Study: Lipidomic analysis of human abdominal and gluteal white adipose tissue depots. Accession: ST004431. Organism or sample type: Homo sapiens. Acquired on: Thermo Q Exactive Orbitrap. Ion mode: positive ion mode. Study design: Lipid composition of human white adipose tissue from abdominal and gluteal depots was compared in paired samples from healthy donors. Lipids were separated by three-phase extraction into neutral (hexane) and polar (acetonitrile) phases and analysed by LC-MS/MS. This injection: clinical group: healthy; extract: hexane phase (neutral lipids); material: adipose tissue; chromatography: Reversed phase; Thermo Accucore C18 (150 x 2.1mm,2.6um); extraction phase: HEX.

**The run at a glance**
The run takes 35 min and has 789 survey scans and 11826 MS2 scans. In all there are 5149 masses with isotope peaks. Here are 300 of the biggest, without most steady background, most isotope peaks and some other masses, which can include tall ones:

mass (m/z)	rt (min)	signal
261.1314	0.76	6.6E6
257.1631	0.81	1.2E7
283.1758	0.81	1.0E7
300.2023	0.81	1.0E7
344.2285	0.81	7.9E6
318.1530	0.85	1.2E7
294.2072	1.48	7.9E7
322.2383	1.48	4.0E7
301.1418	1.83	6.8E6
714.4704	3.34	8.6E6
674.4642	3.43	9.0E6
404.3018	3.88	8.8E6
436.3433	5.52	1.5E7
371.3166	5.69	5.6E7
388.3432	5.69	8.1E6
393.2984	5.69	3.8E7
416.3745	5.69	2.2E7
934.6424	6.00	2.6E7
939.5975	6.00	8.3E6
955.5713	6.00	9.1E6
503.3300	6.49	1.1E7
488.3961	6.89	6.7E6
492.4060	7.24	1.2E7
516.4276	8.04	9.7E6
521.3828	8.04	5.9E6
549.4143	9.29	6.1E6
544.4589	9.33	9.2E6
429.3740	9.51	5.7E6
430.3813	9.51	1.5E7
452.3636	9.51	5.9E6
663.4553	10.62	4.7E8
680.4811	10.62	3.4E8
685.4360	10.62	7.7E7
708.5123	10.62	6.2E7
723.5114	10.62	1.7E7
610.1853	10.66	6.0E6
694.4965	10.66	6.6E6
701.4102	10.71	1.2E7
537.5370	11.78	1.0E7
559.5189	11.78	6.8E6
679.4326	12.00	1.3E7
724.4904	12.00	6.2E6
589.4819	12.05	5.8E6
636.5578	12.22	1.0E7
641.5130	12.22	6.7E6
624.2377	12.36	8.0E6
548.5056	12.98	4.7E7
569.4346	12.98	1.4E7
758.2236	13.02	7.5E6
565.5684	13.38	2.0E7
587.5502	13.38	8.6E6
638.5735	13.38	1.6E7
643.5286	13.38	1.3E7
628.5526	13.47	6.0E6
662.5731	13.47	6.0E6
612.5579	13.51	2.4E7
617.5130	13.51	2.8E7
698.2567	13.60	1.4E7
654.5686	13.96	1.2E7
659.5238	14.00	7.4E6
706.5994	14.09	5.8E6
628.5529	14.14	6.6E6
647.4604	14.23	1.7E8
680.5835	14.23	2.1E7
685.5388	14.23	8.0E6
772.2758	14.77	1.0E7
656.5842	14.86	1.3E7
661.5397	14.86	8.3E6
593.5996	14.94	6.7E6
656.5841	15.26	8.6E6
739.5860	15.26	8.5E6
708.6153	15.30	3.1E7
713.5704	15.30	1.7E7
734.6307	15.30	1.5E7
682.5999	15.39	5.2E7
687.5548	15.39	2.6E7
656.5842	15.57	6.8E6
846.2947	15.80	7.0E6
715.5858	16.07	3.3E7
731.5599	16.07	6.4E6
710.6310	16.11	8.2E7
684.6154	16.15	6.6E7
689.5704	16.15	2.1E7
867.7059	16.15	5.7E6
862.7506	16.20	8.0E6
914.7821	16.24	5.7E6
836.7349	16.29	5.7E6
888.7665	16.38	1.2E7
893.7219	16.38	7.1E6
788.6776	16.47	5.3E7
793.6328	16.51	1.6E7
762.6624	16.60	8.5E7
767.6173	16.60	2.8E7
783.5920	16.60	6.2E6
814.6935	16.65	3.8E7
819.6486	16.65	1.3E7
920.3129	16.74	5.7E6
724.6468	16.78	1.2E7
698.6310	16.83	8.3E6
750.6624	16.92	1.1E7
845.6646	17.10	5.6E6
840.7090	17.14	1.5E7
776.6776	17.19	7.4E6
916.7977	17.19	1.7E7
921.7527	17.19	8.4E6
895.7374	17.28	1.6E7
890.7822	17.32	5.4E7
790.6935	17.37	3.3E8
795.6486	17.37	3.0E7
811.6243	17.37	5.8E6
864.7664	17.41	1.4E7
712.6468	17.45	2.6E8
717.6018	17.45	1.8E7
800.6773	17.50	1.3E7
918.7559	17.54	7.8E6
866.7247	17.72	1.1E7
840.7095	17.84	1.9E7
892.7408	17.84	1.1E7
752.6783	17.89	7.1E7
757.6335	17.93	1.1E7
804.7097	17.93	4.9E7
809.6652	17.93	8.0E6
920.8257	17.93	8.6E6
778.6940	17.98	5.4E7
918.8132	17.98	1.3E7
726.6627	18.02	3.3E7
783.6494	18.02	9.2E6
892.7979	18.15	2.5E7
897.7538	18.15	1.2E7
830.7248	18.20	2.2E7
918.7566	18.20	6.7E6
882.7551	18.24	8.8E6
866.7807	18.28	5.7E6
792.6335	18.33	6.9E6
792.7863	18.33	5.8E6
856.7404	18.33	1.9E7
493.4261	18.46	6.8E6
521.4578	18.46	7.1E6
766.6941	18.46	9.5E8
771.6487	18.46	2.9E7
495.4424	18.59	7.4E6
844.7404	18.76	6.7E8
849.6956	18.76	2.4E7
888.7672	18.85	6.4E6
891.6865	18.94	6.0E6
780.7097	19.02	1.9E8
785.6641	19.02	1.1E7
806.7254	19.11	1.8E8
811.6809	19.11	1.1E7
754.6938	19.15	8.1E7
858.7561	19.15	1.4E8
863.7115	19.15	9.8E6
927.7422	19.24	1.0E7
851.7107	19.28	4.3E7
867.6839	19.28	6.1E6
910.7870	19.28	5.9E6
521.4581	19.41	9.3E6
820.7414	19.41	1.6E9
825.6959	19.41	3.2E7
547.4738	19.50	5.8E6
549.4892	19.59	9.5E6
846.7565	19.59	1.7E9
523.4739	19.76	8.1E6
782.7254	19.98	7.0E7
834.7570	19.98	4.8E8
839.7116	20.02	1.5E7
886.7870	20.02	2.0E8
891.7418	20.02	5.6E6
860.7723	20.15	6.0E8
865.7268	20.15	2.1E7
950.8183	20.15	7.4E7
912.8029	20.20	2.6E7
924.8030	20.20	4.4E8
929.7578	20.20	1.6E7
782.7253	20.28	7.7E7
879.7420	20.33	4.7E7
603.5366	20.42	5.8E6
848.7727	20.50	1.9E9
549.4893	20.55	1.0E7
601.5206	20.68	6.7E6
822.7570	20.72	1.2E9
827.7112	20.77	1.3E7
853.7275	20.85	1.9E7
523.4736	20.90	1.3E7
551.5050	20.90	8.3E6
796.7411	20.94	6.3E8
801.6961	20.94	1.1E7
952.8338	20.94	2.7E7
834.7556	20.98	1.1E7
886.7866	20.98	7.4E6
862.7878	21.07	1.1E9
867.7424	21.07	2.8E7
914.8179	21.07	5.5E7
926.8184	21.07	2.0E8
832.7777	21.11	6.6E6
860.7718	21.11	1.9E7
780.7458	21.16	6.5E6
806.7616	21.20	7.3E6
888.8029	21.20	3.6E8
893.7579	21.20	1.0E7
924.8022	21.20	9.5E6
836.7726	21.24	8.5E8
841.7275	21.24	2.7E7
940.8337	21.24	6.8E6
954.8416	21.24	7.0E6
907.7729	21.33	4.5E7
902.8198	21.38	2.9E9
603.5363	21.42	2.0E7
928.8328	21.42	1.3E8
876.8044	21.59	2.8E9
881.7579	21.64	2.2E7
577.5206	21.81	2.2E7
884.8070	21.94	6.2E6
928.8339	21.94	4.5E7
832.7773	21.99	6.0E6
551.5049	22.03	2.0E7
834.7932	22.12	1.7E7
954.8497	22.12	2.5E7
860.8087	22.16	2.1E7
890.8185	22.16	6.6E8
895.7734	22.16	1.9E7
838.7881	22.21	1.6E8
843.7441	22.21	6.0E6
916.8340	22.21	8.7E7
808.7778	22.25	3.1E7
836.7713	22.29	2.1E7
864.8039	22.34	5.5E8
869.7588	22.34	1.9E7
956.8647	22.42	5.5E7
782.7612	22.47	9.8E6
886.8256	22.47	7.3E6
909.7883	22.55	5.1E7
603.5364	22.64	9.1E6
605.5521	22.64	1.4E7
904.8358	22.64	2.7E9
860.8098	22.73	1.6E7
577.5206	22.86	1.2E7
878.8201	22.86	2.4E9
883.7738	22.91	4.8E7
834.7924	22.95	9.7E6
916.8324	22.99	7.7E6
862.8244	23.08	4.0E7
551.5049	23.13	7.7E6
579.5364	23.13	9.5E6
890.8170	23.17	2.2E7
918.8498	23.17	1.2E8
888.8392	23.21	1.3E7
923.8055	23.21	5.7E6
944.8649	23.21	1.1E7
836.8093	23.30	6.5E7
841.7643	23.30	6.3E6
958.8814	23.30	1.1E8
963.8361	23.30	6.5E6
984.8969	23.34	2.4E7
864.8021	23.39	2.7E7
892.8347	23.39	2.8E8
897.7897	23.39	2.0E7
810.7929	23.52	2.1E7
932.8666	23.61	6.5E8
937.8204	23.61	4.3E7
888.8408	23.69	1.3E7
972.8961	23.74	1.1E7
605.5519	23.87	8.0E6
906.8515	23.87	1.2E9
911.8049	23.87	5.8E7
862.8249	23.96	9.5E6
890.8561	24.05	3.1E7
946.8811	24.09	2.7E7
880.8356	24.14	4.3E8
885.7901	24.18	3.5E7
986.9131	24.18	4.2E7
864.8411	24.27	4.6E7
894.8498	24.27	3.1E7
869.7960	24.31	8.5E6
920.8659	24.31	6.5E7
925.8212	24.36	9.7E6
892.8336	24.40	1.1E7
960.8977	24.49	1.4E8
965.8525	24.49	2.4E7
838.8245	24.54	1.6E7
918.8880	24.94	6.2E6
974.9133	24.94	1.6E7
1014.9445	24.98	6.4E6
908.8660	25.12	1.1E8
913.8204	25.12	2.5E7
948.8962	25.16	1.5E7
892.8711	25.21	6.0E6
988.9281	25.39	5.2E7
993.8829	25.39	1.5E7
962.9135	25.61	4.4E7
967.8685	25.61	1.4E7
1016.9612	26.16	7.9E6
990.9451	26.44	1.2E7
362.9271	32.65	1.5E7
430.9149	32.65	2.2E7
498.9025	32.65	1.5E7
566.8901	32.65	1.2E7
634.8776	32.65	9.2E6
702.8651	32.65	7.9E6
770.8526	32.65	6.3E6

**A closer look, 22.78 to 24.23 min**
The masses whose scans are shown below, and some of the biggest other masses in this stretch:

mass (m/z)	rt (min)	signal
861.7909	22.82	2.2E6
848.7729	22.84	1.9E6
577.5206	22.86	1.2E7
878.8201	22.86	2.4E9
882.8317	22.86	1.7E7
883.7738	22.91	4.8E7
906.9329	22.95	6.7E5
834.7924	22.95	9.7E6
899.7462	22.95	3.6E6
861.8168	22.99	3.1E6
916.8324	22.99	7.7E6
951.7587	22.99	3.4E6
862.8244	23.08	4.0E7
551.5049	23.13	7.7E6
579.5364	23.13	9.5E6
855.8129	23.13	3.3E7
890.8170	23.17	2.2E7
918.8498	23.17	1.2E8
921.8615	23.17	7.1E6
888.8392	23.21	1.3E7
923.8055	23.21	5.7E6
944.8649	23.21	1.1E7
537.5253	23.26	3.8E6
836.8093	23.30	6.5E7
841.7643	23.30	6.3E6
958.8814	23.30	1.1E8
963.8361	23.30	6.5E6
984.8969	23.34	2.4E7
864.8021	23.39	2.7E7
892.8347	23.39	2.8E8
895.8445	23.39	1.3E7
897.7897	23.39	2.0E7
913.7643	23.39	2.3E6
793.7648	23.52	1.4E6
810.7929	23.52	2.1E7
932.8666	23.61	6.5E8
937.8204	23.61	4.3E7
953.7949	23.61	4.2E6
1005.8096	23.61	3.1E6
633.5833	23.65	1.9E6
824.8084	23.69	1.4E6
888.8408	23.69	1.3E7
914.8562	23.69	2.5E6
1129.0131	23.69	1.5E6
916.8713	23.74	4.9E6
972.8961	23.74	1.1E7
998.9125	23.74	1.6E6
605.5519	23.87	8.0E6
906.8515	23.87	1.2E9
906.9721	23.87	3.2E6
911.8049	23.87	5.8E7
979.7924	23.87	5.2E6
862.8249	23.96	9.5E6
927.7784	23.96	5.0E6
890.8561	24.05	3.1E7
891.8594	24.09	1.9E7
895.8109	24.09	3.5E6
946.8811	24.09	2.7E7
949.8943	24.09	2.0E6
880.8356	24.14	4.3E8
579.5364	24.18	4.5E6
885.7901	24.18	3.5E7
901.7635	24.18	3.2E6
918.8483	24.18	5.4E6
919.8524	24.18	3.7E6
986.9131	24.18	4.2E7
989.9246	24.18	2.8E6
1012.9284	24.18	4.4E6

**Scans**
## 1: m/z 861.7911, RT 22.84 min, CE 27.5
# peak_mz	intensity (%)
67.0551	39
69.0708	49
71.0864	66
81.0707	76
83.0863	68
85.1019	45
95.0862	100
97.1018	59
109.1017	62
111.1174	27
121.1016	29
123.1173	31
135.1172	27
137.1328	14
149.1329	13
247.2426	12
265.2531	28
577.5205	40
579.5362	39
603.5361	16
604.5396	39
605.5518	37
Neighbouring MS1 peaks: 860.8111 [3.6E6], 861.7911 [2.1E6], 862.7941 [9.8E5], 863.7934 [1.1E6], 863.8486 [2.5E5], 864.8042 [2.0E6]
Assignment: Ion C55H105O6+, likely [M+H]+ of C55H104O6; structure open. (p = 0.92). Likely class: Glycerolipids.
Fragment ions: m/z 67.0551 C5H7+; m/z 69.0708 C5H9+; m/z 71.0864 C5H11+; m/z 81.0707 C6H9+; m/z 83.0863 C6H11+; m/z 85.1019 C6H13+; m/z 95.0862 C7H11+; m/z 97.1018 C7H13+; m/z 109.1017 C8H13+; m/z 111.1174 C8H15+; m/z 247.2426 C18H31+; m/z 265.2531 C18H33O+; m/z 577.5205 C37H69O4+; m/z 579.5362 C37H71O4+; m/z 603.5361 C39H71O4+; m/z 605.5518 C39H73O4+

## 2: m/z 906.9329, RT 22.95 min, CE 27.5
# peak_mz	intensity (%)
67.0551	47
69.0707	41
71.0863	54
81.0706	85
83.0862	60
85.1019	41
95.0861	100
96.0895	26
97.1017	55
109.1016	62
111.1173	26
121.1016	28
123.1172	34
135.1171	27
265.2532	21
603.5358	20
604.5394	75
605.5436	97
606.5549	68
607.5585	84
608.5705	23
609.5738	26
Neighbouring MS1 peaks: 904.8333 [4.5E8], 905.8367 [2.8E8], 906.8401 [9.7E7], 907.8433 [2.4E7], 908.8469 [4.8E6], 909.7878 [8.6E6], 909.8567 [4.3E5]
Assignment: Fragments with one fitting formula: 111.1173 C8H15+, 109.1016 C8H13+, 97.1017 C7H13+, 95.0861 C7H11+, 85.1019 C6H13+, 83.0862 C6H11+, 81.0706 C6H9+, 71.0863 C5H11+, 69.0707 C5H9+, 67.0551 C5H7+. No confident formula. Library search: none. The spectrum may be mixed.

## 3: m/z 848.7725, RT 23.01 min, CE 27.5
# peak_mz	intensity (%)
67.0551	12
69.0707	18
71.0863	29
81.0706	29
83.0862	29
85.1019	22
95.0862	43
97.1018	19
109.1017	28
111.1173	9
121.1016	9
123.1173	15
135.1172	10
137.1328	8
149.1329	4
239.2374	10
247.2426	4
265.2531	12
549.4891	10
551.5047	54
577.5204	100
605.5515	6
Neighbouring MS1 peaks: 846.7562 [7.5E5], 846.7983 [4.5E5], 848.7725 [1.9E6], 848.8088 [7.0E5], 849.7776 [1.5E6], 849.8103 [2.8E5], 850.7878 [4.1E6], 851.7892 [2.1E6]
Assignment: Ion C53H102NO6+, likely [M+NH4]+ of C53H98O6; structure open. (p = 0.98). Likely class: Glycerolipids.
Fragment ions: m/z 67.0551 C5H7+; m/z 69.0707 C5H9+; m/z 71.0863 C5H11+; m/z 81.0706 C6H9+; m/z 83.0862 C6H11+; m/z 85.1019 C6H13+; m/z 95.0862 C7H11+; m/z 97.1018 C7H13+; m/z 109.1017 C8H13+; m/z 111.1173 C8H15+; m/z 239.2374 C16H31O+; m/z 247.2426 C18H31+; m/z 265.2531 C18H33O+; m/z 549.4891 C35H65O4+; m/z 551.5047 C35H67O4+; m/z 577.5204 C37H69O4+

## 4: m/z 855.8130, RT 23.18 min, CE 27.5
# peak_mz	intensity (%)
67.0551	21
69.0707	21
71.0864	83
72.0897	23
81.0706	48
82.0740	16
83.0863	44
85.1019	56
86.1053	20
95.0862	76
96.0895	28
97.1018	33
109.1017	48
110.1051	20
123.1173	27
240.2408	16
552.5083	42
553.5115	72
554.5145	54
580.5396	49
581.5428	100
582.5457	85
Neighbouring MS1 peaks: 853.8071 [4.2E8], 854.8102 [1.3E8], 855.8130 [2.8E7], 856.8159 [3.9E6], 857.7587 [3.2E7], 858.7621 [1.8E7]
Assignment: Composition C52H107N2O6+; not identified further. This ion alone may not settle the call. (p = 0.92).
Fragment ions: m/z 67.0551 C5H7+; m/z 69.0707 C5H9+; m/z 71.0864 C5H11+; m/z 81.0706 C6H9+; m/z 83.0863 C6H11+; m/z 85.1019 C6H13+; m/z 95.0862 C7H11+; m/z 97.1018 C7H13+; m/z 109.1017 C8H13+

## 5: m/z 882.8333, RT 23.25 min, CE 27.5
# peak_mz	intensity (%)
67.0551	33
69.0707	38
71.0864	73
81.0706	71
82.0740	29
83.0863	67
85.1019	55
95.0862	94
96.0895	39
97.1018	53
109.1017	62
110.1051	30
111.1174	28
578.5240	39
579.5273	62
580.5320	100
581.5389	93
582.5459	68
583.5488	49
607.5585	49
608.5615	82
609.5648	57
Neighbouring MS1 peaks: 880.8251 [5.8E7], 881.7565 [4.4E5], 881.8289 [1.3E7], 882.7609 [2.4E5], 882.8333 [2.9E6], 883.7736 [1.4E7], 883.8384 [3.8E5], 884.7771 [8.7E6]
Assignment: Fragments with one fitting formula: 111.1174 C8H15+, 109.1017 C8H13+, 97.1018 C7H13+, 95.0862 C7H11+, 85.1019 C6H13+, 83.0863 C6H11+, 81.0706 C6H9+, 71.0864 C5H11+, 69.0707 C5H9+, 67.0551 C5H7+. No confident formula. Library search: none.

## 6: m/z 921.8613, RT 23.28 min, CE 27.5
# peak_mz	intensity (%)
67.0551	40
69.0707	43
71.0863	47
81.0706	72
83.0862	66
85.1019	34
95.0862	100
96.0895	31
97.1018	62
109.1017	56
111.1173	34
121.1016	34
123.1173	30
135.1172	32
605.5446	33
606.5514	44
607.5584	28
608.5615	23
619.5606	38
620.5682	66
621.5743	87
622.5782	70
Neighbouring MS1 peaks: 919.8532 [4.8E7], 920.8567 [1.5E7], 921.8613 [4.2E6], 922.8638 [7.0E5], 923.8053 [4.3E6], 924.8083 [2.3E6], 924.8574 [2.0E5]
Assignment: Composition C57H113N2O6+; not identified further. This ion alone may not settle the call. (p = 0.98).
Fragment ions: m/z 67.0551 C5H7+; m/z 69.0707 C5H9+; m/z 71.0863 C5H11+; m/z 81.0706 C6H9+; m/z 83.0862 C6H11+; m/z 85.1019 C6H13+; m/z 95.0862 C7H11+; m/z 97.1018 C7H13+; m/z 109.1017 C8H13+; m/z 111.1173 C8H15+

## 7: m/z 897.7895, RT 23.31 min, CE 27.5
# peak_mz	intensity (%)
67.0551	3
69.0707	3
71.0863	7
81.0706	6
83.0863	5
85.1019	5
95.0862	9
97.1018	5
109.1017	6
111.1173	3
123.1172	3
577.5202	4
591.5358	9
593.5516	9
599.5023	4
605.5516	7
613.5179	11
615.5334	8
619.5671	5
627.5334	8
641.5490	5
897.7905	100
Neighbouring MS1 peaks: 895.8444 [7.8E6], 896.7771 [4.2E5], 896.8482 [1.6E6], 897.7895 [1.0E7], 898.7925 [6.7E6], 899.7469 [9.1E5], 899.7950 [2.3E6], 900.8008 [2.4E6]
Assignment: Composition C56H106NaO6+; not identified further. (p = 0.94). Likely class: Glycerolipids.
Fragment ions: m/z 67.0551 C5H7+; m/z 69.0707 C5H9+; m/z 71.0863 C5H11+; m/z 81.0706 C6H9+; m/z 83.0863 C6H11+; m/z 85.1019 C6H13+; m/z 95.0862 C7H11+; m/z 97.1018 C7H13+; m/z 109.1017 C8H13+; m/z 111.1173 C8H15+; m/z 577.5202 C35H70NaO4+; m/z 591.5358 C36H72NaO4+; m/z 593.5516 C36H74NaO4+; m/z 605.5516 C37H74NaO4+; m/z 619.5671 C38H76NaO4+; m/z 897.7905 C56H106NaO6+ (precursor)

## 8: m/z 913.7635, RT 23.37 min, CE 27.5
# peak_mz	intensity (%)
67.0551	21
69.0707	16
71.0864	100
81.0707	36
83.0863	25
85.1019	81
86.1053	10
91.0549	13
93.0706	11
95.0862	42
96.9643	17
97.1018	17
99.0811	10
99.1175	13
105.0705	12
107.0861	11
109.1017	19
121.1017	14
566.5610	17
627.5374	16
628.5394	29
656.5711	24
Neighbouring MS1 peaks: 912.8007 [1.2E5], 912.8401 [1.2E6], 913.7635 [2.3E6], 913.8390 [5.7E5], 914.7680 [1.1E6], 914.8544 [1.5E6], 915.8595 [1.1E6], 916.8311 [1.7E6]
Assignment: Elutes with scan 7, and together they fit one molecule, C56H106O6, as [M+Na]+ there and [M+K]+ here. The ion is then C56H106KO6+.
Fragment ions: m/z 67.0551 C5H7+; m/z 69.0707 C5H9+; m/z 71.0864 C5H11+; m/z 81.0707 C6H9+; m/z 83.0863 C6H11+; m/z 85.1019 C6H13+; m/z 91.0549 C7H7+; m/z 93.0706 C7H9+; m/z 95.0862 C7H11+; m/z 97.1018 C7H13+; m/z 99.0811 C6H11O+; m/z 99.1175 C7H15+; m/z 105.0705 C8H9+; m/z 107.0861 C8H11+; m/z 109.1017 C8H13+

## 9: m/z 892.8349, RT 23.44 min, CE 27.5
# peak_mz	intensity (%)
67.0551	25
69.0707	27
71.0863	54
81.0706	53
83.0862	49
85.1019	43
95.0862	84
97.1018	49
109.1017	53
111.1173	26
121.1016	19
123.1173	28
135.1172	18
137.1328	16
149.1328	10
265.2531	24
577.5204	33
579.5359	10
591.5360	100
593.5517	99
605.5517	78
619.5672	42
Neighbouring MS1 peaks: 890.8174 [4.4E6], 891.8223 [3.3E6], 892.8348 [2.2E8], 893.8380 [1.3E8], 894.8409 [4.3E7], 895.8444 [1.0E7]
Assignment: Appears at about the same time as scan 7, and together they fit one molecule, C56H106O6, as [M+Na]+ there and [M+NH4]+ here. triacylglycerol; TG 53:1; C56H106O6; [M+NH4]+. Sum composition; the individual chains are not resolved.
Fragment ions: m/z 67.0551 C5H7+; m/z 69.0707 C5H9+; m/z 71.0863 C5H11+; m/z 81.0706 C6H9+; m/z 83.0862 C6H11+; m/z 85.1019 C6H13+; m/z 95.0862 C7H11+; m/z 97.1018 C7H13+; m/z 109.1017 C8H13+; m/z 111.1173 C8H15+; m/z 265.2531 C18H33O+; m/z 577.5204 C37H69O4+

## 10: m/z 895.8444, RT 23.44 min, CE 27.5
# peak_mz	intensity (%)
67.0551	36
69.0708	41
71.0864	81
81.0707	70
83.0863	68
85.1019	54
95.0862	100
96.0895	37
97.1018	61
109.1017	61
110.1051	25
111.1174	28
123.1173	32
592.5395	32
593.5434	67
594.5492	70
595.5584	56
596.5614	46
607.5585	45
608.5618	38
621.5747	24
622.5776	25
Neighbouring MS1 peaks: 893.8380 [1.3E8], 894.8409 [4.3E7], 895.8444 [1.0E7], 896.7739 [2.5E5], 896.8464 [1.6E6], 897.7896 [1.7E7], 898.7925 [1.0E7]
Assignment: Composition C55H111N2O6+; not identified further. This ion alone may not settle the call. (p = 0.96).
Fragment ions: m/z 67.0551 C5H7+; m/z 69.0708 C5H9+; m/z 71.0864 C5H11+; m/z 81.0707 C6H9+; m/z 83.0863 C6H11+; m/z 85.1019 C6H13+; m/z 95.0862 C7H11+; m/z 97.1018 C7H13+; m/z 109.1017 C8H13+; m/z 111.1174 C8H15+; m/z 594.5492 C37H72NO4+

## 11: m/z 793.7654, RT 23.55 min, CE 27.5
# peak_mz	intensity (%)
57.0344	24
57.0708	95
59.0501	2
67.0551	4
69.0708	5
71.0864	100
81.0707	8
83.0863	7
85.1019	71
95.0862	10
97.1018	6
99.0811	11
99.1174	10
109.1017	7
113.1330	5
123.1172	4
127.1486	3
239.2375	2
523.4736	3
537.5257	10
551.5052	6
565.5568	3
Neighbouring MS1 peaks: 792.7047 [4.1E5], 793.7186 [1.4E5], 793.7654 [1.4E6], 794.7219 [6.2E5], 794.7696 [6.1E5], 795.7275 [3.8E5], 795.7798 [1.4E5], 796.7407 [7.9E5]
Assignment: Ion C51H101O5+, likely [M+H]+ of C51H100O5; structure open. (p = 0.92). Likely class: Glycerolipids.
Fragment ions: m/z 57.0344 C3H5O+; m/z 57.0708 C4H9+; m/z 69.0708 C5H9+; m/z 71.0864 C5H11+; m/z 81.0707 C6H9+; m/z 83.0863 C6H11+; m/z 85.1019 C6H13+; m/z 95.0862 C7H11+; m/z 97.1018 C7H13+; m/z 99.0811 C6H11O+; m/z 99.1174 C7H15+; m/z 109.1017 C8H13+; m/z 113.1330 C8H17+; m/z 537.5257 C35H69O3+; m/z 551.5052 C35H67O4+

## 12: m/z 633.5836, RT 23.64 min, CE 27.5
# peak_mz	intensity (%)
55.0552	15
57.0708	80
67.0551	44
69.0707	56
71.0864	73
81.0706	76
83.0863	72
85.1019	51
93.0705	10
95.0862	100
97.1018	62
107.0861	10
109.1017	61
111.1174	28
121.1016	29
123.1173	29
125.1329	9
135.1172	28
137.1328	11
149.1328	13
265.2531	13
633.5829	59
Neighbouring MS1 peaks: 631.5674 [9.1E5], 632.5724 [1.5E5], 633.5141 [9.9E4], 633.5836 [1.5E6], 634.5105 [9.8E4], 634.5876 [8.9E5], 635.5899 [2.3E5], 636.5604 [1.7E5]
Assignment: Ion formula probably C41H77O4+.
Fragment ions: m/z 55.0552 C4H7+; m/z 57.0708 C4H9+; m/z 67.0551 C5H7+; m/z 69.0707 C5H9+; m/z 71.0864 C5H11+; m/z 81.0706 C6H9+; m/z 83.0863 C6H11+; m/z 85.1019 C6H13+; m/z 93.0705 C7H9+; m/z 95.0862 C7H11+; m/z 97.1018 C7H13+; m/z 107.0861 C8H11+; m/z 109.1017 C8H13+; m/z 111.1174 C8H15+; m/z 125.1329 C9H17+; m/z 265.2531 C18H33O+; m/z 633.5829 C41H77O4+ (precursor)

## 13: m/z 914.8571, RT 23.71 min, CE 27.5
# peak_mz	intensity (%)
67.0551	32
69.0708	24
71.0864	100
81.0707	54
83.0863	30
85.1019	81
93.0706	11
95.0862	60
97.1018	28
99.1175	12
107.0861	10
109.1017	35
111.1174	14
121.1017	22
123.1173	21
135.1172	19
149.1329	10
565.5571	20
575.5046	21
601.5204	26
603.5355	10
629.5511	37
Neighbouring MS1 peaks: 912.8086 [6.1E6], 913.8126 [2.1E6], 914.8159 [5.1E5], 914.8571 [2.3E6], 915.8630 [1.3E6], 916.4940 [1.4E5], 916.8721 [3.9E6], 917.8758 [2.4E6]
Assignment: Composition C59H112NO5+; not identified further. This ion alone may not settle the call. (p = 0.97).
Fragment ions: m/z 67.0551 C5H7+; m/z 69.0708 C5H9+; m/z 71.0864 C5H11+; m/z 81.0707 C6H9+; m/z 83.0863 C6H11+; m/z 85.1019 C6H13+; m/z 93.0706 C7H9+; m/z 95.0862 C7H11+; m/z 97.1018 C7H13+; m/z 99.1175 C7H15+; m/z 107.0861 C8H11+; m/z 109.1017 C8H13+; m/z 111.1174 C8H15+; m/z 565.5571 C37H73O3+

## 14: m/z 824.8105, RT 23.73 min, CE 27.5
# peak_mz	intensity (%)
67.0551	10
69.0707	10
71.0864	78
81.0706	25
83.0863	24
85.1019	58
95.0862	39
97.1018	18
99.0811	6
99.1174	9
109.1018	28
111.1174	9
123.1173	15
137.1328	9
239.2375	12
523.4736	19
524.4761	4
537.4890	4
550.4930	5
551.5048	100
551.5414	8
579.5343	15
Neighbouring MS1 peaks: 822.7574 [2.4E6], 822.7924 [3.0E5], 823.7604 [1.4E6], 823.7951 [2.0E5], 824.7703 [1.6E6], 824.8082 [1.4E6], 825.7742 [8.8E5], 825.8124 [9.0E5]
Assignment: Ion formula probably C52H106NO5+. (p = 0.75) The spectrum may be mixed.
Fragment ions: m/z 67.0551 C5H7+; m/z 69.0707 C5H9+; m/z 71.0864 C5H11+; m/z 81.0706 C6H9+; m/z 83.0863 C6H11+; m/z 85.1019 C6H13+; m/z 95.0862 C7H11+; m/z 97.1018 C7H13+; m/z 99.0811 C6H11O+; m/z 99.1174 C7H15+; m/z 109.1018 C8H13+; m/z 111.1174 C8H15+; m/z 239.2375 C16H31O+; m/z 551.5414 C36H71O3+

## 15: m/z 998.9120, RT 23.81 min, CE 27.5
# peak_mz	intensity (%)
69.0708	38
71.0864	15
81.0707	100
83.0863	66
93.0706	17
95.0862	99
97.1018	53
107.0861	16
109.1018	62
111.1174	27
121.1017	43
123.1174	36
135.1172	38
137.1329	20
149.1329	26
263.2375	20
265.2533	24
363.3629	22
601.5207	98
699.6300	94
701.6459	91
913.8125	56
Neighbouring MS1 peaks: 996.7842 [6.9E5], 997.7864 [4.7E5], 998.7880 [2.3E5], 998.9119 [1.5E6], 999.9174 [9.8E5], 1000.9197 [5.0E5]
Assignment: Composition C64H120NO6+; not identified further. (p = 0.99). Likely class: Glycerolipids.
Fragment ions: m/z 69.0708 C5H9+; m/z 71.0864 C5H11+; m/z 81.0707 C6H9+; m/z 83.0863 C6H11+; m/z 93.0706 C7H9+; m/z 95.0862 C7H11+; m/z 97.1018 C7H13+; m/z 107.0861 C8H11+; m/z 109.1018 C8H13+; m/z 111.1174 C8H15+; m/z 263.2375 C18H31O+; m/z 265.2533 C18H33O+; m/z 601.5207 C39H69O4+; m/z 701.6459 C46H85O4+; m/z 913.8125 C58H107NO6+•

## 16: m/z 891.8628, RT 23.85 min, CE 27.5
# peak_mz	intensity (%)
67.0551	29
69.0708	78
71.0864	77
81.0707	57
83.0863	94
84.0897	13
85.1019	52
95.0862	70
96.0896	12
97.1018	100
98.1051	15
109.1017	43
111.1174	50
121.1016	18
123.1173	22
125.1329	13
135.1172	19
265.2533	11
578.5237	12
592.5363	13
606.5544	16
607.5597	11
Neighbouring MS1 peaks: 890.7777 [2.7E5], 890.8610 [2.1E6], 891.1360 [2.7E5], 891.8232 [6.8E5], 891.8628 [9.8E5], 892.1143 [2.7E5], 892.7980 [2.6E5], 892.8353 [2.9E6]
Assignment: Ion formula probably C57H112NO5+.

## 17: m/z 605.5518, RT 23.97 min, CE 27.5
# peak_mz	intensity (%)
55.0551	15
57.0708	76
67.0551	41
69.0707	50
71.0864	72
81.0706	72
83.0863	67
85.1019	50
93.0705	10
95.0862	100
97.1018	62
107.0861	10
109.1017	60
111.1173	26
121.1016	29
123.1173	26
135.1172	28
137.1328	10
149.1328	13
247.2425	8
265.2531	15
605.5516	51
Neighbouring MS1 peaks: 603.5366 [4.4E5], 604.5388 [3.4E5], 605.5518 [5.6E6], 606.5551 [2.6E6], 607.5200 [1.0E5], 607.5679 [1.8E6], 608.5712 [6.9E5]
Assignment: Ion C39H73O4+, likely [M+H-H2O]+ of C39H74O5; structure open. (p = 0.96). Likely class: Glycerolipids.
Fragment ions: m/z 55.0551 C4H7+; m/z 57.0708 C4H9+; m/z 67.0551 C5H7+; m/z 69.0707 C5H9+; m/z 71.0864 C5H11+; m/z 81.0706 C6H9+; m/z 83.0863 C6H11+; m/z 85.1019 C6H13+; m/z 93.0705 C7H9+; m/z 95.0862 C7H11+; m/z 97.1018 C7H13+; m/z 107.0861 C8H11+; m/z 109.1017 C8H13+; m/z 111.1173 C8H15+; m/z 247.2425 C18H31+; m/z 605.5516 C39H73O4+ (precursor)

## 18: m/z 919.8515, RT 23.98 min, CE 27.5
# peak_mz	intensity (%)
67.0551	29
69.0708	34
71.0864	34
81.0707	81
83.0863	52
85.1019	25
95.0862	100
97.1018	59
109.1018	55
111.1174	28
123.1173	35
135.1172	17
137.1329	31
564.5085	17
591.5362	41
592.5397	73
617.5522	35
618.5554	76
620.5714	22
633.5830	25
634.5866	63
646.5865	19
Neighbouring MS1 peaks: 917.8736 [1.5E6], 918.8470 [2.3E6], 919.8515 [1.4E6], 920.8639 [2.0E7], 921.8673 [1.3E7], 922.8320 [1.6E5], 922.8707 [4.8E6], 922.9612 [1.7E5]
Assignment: Ion formula probably C58H112NO6+.

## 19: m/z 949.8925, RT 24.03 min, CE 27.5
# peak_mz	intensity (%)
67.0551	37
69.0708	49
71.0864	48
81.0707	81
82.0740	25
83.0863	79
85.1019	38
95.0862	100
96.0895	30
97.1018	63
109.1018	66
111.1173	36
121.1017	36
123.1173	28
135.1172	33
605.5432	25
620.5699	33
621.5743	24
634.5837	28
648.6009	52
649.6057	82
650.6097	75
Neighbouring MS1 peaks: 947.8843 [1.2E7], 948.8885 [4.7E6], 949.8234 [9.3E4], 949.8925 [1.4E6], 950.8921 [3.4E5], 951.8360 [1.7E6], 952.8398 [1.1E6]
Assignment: Composition C59H117N2O6+; not identified further. This ion alone may not settle the call. (p = 0.98).
Fragment ions: m/z 67.0551 C5H7+; m/z 69.0708 C5H9+; m/z 71.0864 C5H11+; m/z 81.0707 C6H9+; m/z 83.0863 C6H11+; m/z 85.1019 C6H13+; m/z 95.0862 C7H11+; m/z 97.1018 C7H13+; m/z 109.1018 C8H13+; m/z 111.1173 C8H15+; m/z 650.6097 C41H80NO4+

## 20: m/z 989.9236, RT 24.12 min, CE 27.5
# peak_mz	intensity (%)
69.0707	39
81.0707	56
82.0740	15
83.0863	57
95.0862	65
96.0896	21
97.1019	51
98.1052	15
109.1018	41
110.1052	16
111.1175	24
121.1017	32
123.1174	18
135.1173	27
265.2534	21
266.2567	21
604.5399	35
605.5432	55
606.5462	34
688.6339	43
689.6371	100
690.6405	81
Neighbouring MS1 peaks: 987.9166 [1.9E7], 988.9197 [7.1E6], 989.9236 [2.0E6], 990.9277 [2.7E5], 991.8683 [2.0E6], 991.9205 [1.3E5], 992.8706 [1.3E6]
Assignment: Composition C62H121N2O6+; not identified further. This ion alone may not settle the call. (p = 0.97).
Fragment ions: m/z 69.0707 C5H9+; m/z 81.0707 C6H9+; m/z 83.0863 C6H11+; m/z 95.0862 C7H11+; m/z 97.1019 C7H13+; m/z 109.1018 C8H13+; m/z 111.1175 C8H15+; m/z 265.2534 C18H33O+; m/z 689.6371 C44H83NO4+•

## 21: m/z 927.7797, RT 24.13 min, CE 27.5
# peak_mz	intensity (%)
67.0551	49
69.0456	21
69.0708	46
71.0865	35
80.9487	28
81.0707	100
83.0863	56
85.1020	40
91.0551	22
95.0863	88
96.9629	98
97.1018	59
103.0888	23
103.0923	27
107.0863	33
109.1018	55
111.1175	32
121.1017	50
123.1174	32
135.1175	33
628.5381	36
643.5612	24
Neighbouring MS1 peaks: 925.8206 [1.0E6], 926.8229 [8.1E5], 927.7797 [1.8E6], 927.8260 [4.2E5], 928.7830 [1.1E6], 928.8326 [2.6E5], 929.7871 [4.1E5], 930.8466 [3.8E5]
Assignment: Ion formula probably C57H108KO6+.
Fragment ions: m/z 67.0551 C5H7+; m/z 69.0708 C5H9+; m/z 71.0865 C5H11+; m/z 81.0707 C6H9+; m/z 83.0863 C6H11+; m/z 85.1020 C6H13+; m/z 91.0551 C7H7+; m/z 95.0863 C7H11+; m/z 97.1018 C7H13+; m/z 107.0863 C8H11+; m/z 109.1018 C8H13+; m/z 111.1175 C8H15+

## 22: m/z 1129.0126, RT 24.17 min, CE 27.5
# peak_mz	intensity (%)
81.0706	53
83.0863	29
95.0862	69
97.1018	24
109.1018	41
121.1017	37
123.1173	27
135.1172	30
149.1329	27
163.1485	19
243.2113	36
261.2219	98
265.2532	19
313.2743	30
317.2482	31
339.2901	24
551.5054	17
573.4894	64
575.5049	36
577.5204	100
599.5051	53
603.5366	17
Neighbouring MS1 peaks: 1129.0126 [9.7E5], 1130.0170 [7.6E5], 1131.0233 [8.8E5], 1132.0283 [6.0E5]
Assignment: Fragments with one fitting formula: 109.1018 C8H13+, 97.1018 C7H13+, 95.0862 C7H11+, 83.0863 C6H11+, 81.0706 C6H9+. No confident formula. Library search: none.

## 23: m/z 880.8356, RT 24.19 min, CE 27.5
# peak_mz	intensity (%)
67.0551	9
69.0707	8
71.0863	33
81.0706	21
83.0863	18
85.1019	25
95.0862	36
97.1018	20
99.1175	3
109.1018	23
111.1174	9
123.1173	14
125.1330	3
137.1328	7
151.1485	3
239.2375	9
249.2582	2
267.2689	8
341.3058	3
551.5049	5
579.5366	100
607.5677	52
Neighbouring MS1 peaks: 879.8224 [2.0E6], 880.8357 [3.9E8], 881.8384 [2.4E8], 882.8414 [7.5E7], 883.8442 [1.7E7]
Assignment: Lipid: TG 52:0 (C55H106O6, [M+NH4]+). Sum composition; the individual chains are not resolved.
Fragment ions: m/z 67.0551 C5H7+; m/z 69.0707 C5H9+; m/z 71.0863 C5H11+; m/z 81.0706 C6H9+; m/z 83.0863 C6H11+; m/z 85.1019 C6H13+; m/z 95.0862 C7H11+; m/z 97.1018 C7H13+; m/z 109.1018 C8H13+; m/z 111.1174 C8H15+; m/z 239.2375 C16H31O+; m/z 267.2689 C18H35O+; m/z 551.5049 C35H67O4+; m/z 579.5366 C37H71O4+; m/z 607.5677 C39H75O4+

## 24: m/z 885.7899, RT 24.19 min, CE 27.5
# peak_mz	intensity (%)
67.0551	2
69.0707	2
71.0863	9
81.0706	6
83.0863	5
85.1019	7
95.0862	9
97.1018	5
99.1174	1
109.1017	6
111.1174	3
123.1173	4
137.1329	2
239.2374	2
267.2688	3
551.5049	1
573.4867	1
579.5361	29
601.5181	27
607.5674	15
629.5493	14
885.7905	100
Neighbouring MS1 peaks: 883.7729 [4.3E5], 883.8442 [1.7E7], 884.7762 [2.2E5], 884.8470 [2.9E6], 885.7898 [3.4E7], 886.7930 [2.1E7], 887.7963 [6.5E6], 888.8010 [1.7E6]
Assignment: Elutes with scan 23, and together they fit one molecule, C55H106O6, as [M+NH4]+ there and [M+Na]+ here. The ion is then C55H106NaO6+.
Fragment ions: m/z 67.0551 C5H7+; m/z 69.0707 C5H9+; m/z 71.0863 C5H11+; m/z 81.0706 C6H9+; m/z 83.0863 C6H11+; m/z 85.1019 C6H13+; m/z 95.0862 C7H11+; m/z 97.1018 C7H13+; m/z 109.1017 C8H13+; m/z 111.1174 C8H15+; m/z 239.2374 C16H31O+; m/z 267.2688 C18H35O+; m/z 573.4867 C35H66NaO4+; m/z 601.5181 C37H70NaO4+; m/z 607.5674 C37H76NaO4+; m/z 885.7905 C55H106NaO6+ (precursor)

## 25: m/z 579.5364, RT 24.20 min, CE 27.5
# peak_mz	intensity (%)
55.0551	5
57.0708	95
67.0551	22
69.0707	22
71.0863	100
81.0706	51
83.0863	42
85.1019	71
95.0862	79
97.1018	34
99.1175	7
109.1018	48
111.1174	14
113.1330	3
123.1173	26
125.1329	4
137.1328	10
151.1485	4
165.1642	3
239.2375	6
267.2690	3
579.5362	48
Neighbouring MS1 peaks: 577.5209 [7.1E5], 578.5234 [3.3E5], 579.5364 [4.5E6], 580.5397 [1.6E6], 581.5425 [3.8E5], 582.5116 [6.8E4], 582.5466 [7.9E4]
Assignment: Elutes with scan 23, whose fragments include this mass, so it may be a piece formed before the scan. From this scan alone: Composition C37H71O4+; not identified further. (p = 1.00). Likely class: Glycerolipids.
Fragment ions: m/z 55.0551 C4H7+; m/z 57.0708 C4H9+; m/z 67.0551 C5H7+; m/z 69.0707 C5H9+; m/z 71.0863 C5H11+; m/z 81.0706 C6H9+; m/z 83.0863 C6H11+; m/z 85.1019 C6H13+; m/z 95.0862 C7H11+; m/z 97.1018 C7H13+; m/z 99.1175 C7H15+; m/z 109.1018 C8H13+; m/z 111.1174 C8H15+; m/z 151.1485 C11H19+; m/z 239.2375 C16H31O+; m/z 579.5362 C37H71O4+ (precursor)

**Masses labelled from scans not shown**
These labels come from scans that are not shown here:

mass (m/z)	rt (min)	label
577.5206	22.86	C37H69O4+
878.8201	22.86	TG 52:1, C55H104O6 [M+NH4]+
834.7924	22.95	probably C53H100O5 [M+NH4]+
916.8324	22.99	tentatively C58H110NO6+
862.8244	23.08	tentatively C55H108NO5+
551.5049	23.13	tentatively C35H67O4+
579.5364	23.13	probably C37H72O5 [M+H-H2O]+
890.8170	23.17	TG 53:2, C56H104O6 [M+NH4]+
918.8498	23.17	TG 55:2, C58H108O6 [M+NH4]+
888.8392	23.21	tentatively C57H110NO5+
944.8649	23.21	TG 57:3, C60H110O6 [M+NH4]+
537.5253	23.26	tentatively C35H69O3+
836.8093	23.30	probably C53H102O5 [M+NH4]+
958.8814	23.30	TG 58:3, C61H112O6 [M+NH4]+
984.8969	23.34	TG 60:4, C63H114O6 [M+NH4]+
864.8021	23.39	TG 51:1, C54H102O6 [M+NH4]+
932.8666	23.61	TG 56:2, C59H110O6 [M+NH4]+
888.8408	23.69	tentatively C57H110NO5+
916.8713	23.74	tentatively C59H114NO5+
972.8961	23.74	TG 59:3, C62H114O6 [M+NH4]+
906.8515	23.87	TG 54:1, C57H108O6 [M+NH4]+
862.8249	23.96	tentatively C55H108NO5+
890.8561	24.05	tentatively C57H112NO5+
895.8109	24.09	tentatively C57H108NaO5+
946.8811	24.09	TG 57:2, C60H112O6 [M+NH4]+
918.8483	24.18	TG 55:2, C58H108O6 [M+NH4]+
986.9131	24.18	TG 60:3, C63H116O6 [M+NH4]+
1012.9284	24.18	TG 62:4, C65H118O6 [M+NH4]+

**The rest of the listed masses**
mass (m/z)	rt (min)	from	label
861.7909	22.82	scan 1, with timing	probably [M+H]+ of the molecule that gives 878.8201 (TG 52:1)
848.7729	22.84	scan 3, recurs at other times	probably C53H98O6 [M+NH4]+ (perhaps background, or a peak's tail)
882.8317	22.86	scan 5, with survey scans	probably an isotope peak of 878.8201
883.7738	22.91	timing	probably [M+Na]+ of the molecule that gives 878.8201 (TG 52:1)
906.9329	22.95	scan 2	no label
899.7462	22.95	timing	probably [M+K]+ of the molecule that gives 878.8201 (TG 52:1)
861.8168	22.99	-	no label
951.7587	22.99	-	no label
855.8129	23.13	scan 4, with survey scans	probably an isotope peak of 852.8039, and not the ion that its scan alone suggests
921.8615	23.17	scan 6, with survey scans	probably an isotope peak of 918.8498, and not the ion that its scan alone suggests
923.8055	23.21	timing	probably [M+Na]+ of the molecule that gives 918.8498 (TG 55:2)
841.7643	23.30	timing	probably [M+Na]+ of the molecule that gives 836.8093 (C53H102O5)
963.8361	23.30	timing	probably [M+Na]+ of the molecule that gives 958.8814 (TG 58:3)
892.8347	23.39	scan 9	TG 53:1, C56H106O6 [M+NH4]+
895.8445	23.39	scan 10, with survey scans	probably an isotope peak of 892.8347, and not the ion that its scan alone suggests
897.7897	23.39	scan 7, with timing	probably [M+Na]+ of the molecule that gives 892.8347 (TG 53:1)
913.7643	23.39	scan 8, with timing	probably [M+K]+ of the molecule that gives 892.8347 (TG 53:1)
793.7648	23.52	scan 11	probably C51H100O5 [M+H]+
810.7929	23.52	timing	probably [M+NH4]+ of the molecule that gives 793.7648 (C51H100O5)
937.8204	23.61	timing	probably [M+Na]+ of the molecule that gives 932.8666 (TG 56:2)
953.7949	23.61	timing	probably [M+K]+ of the molecule that gives 932.8666 (TG 56:2)
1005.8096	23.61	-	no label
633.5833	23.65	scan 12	tentatively C41H77O4+
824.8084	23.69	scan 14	tentatively C52H106NO5+ (the spectrum may be mixed)
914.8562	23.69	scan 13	probably C59H112NO5+
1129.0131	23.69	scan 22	no label
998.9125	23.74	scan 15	C64H120NO6+
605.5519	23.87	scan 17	probably C39H74O5 [M+H-H2O]+
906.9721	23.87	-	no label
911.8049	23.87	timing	probably [M+Na]+ of the molecule that gives 906.8515 (TG 54:1)
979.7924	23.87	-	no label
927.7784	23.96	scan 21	tentatively C57H108KO6+
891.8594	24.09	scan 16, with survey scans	probably an isotope peak of 890.8561
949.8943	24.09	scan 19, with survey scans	probably an isotope peak of 946.8811, and not the ion that its scan alone suggests
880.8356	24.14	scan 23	TG 52:0, C55H106O6 [M+NH4]+
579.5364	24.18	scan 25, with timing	C37H71O4+, probably an in-source fragment of the molecule that gives 880.8356 (TG 52:0)
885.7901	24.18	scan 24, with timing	probably [M+Na]+ of the molecule that gives 880.8356 (TG 52:0)
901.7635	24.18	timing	probably [M+K]+ of the molecule that gives 880.8356 (TG 52:0)
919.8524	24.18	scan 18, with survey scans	probably an isotope peak of 918.8483
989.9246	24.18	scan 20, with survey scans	probably an isotope peak of 986.9131, and not the ion that its scan alone suggests

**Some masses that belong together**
- At 22.86 min, 4 masses probably come from one molecule, TG 52:1 (C55H104O6): 878.8201 [M+NH4]+, 861.7909 [M+H]+, 883.7738 [M+Na]+ and 899.7462 [M+K]+.
- At 23.17 min, 2 masses probably come from one molecule, TG 55:2 (C58H108O6): 918.8498 [M+NH4]+ and 923.8055 [M+Na]+.
- At 23.30 min, 2 masses probably come from one molecule, TG 58:3 (C61H112O6): 958.8814 [M+NH4]+ and 963.8361 [M+Na]+.
- At 23.30 min, 2 masses probably come from one molecule, C53H102O5: 836.8093 [M+NH4]+ and 841.7643 [M+Na]+.
- At 23.39 min, 3 masses probably come from one molecule, TG 53:1 (C56H106O6): 892.8347 [M+NH4]+, 897.7897 [M+Na]+ and 913.7643 [M+K]+.
- At 23.52 min, 2 masses probably come from one molecule, C51H100O5: 793.7648 [M+H]+ and 810.7929 [M+NH4]+.
- At 23.61 min, 3 masses probably come from one molecule, TG 56:2 (C59H110O6): 932.8666 [M+NH4]+, 937.8204 [M+Na]+ and 953.7949 [M+K]+.
- At 23.87 min, 2 masses probably come from one molecule, TG 54:1 (C57H108O6): 906.8515 [M+NH4]+ and 911.8049 [M+Na]+.
- At 24.14 min, 4 masses probably come from one molecule, TG 52:0 (C55H106O6): 880.8356 [M+NH4]+, 885.7901 [M+Na]+, 901.7635 [M+K]+ and 579.5364 fragment.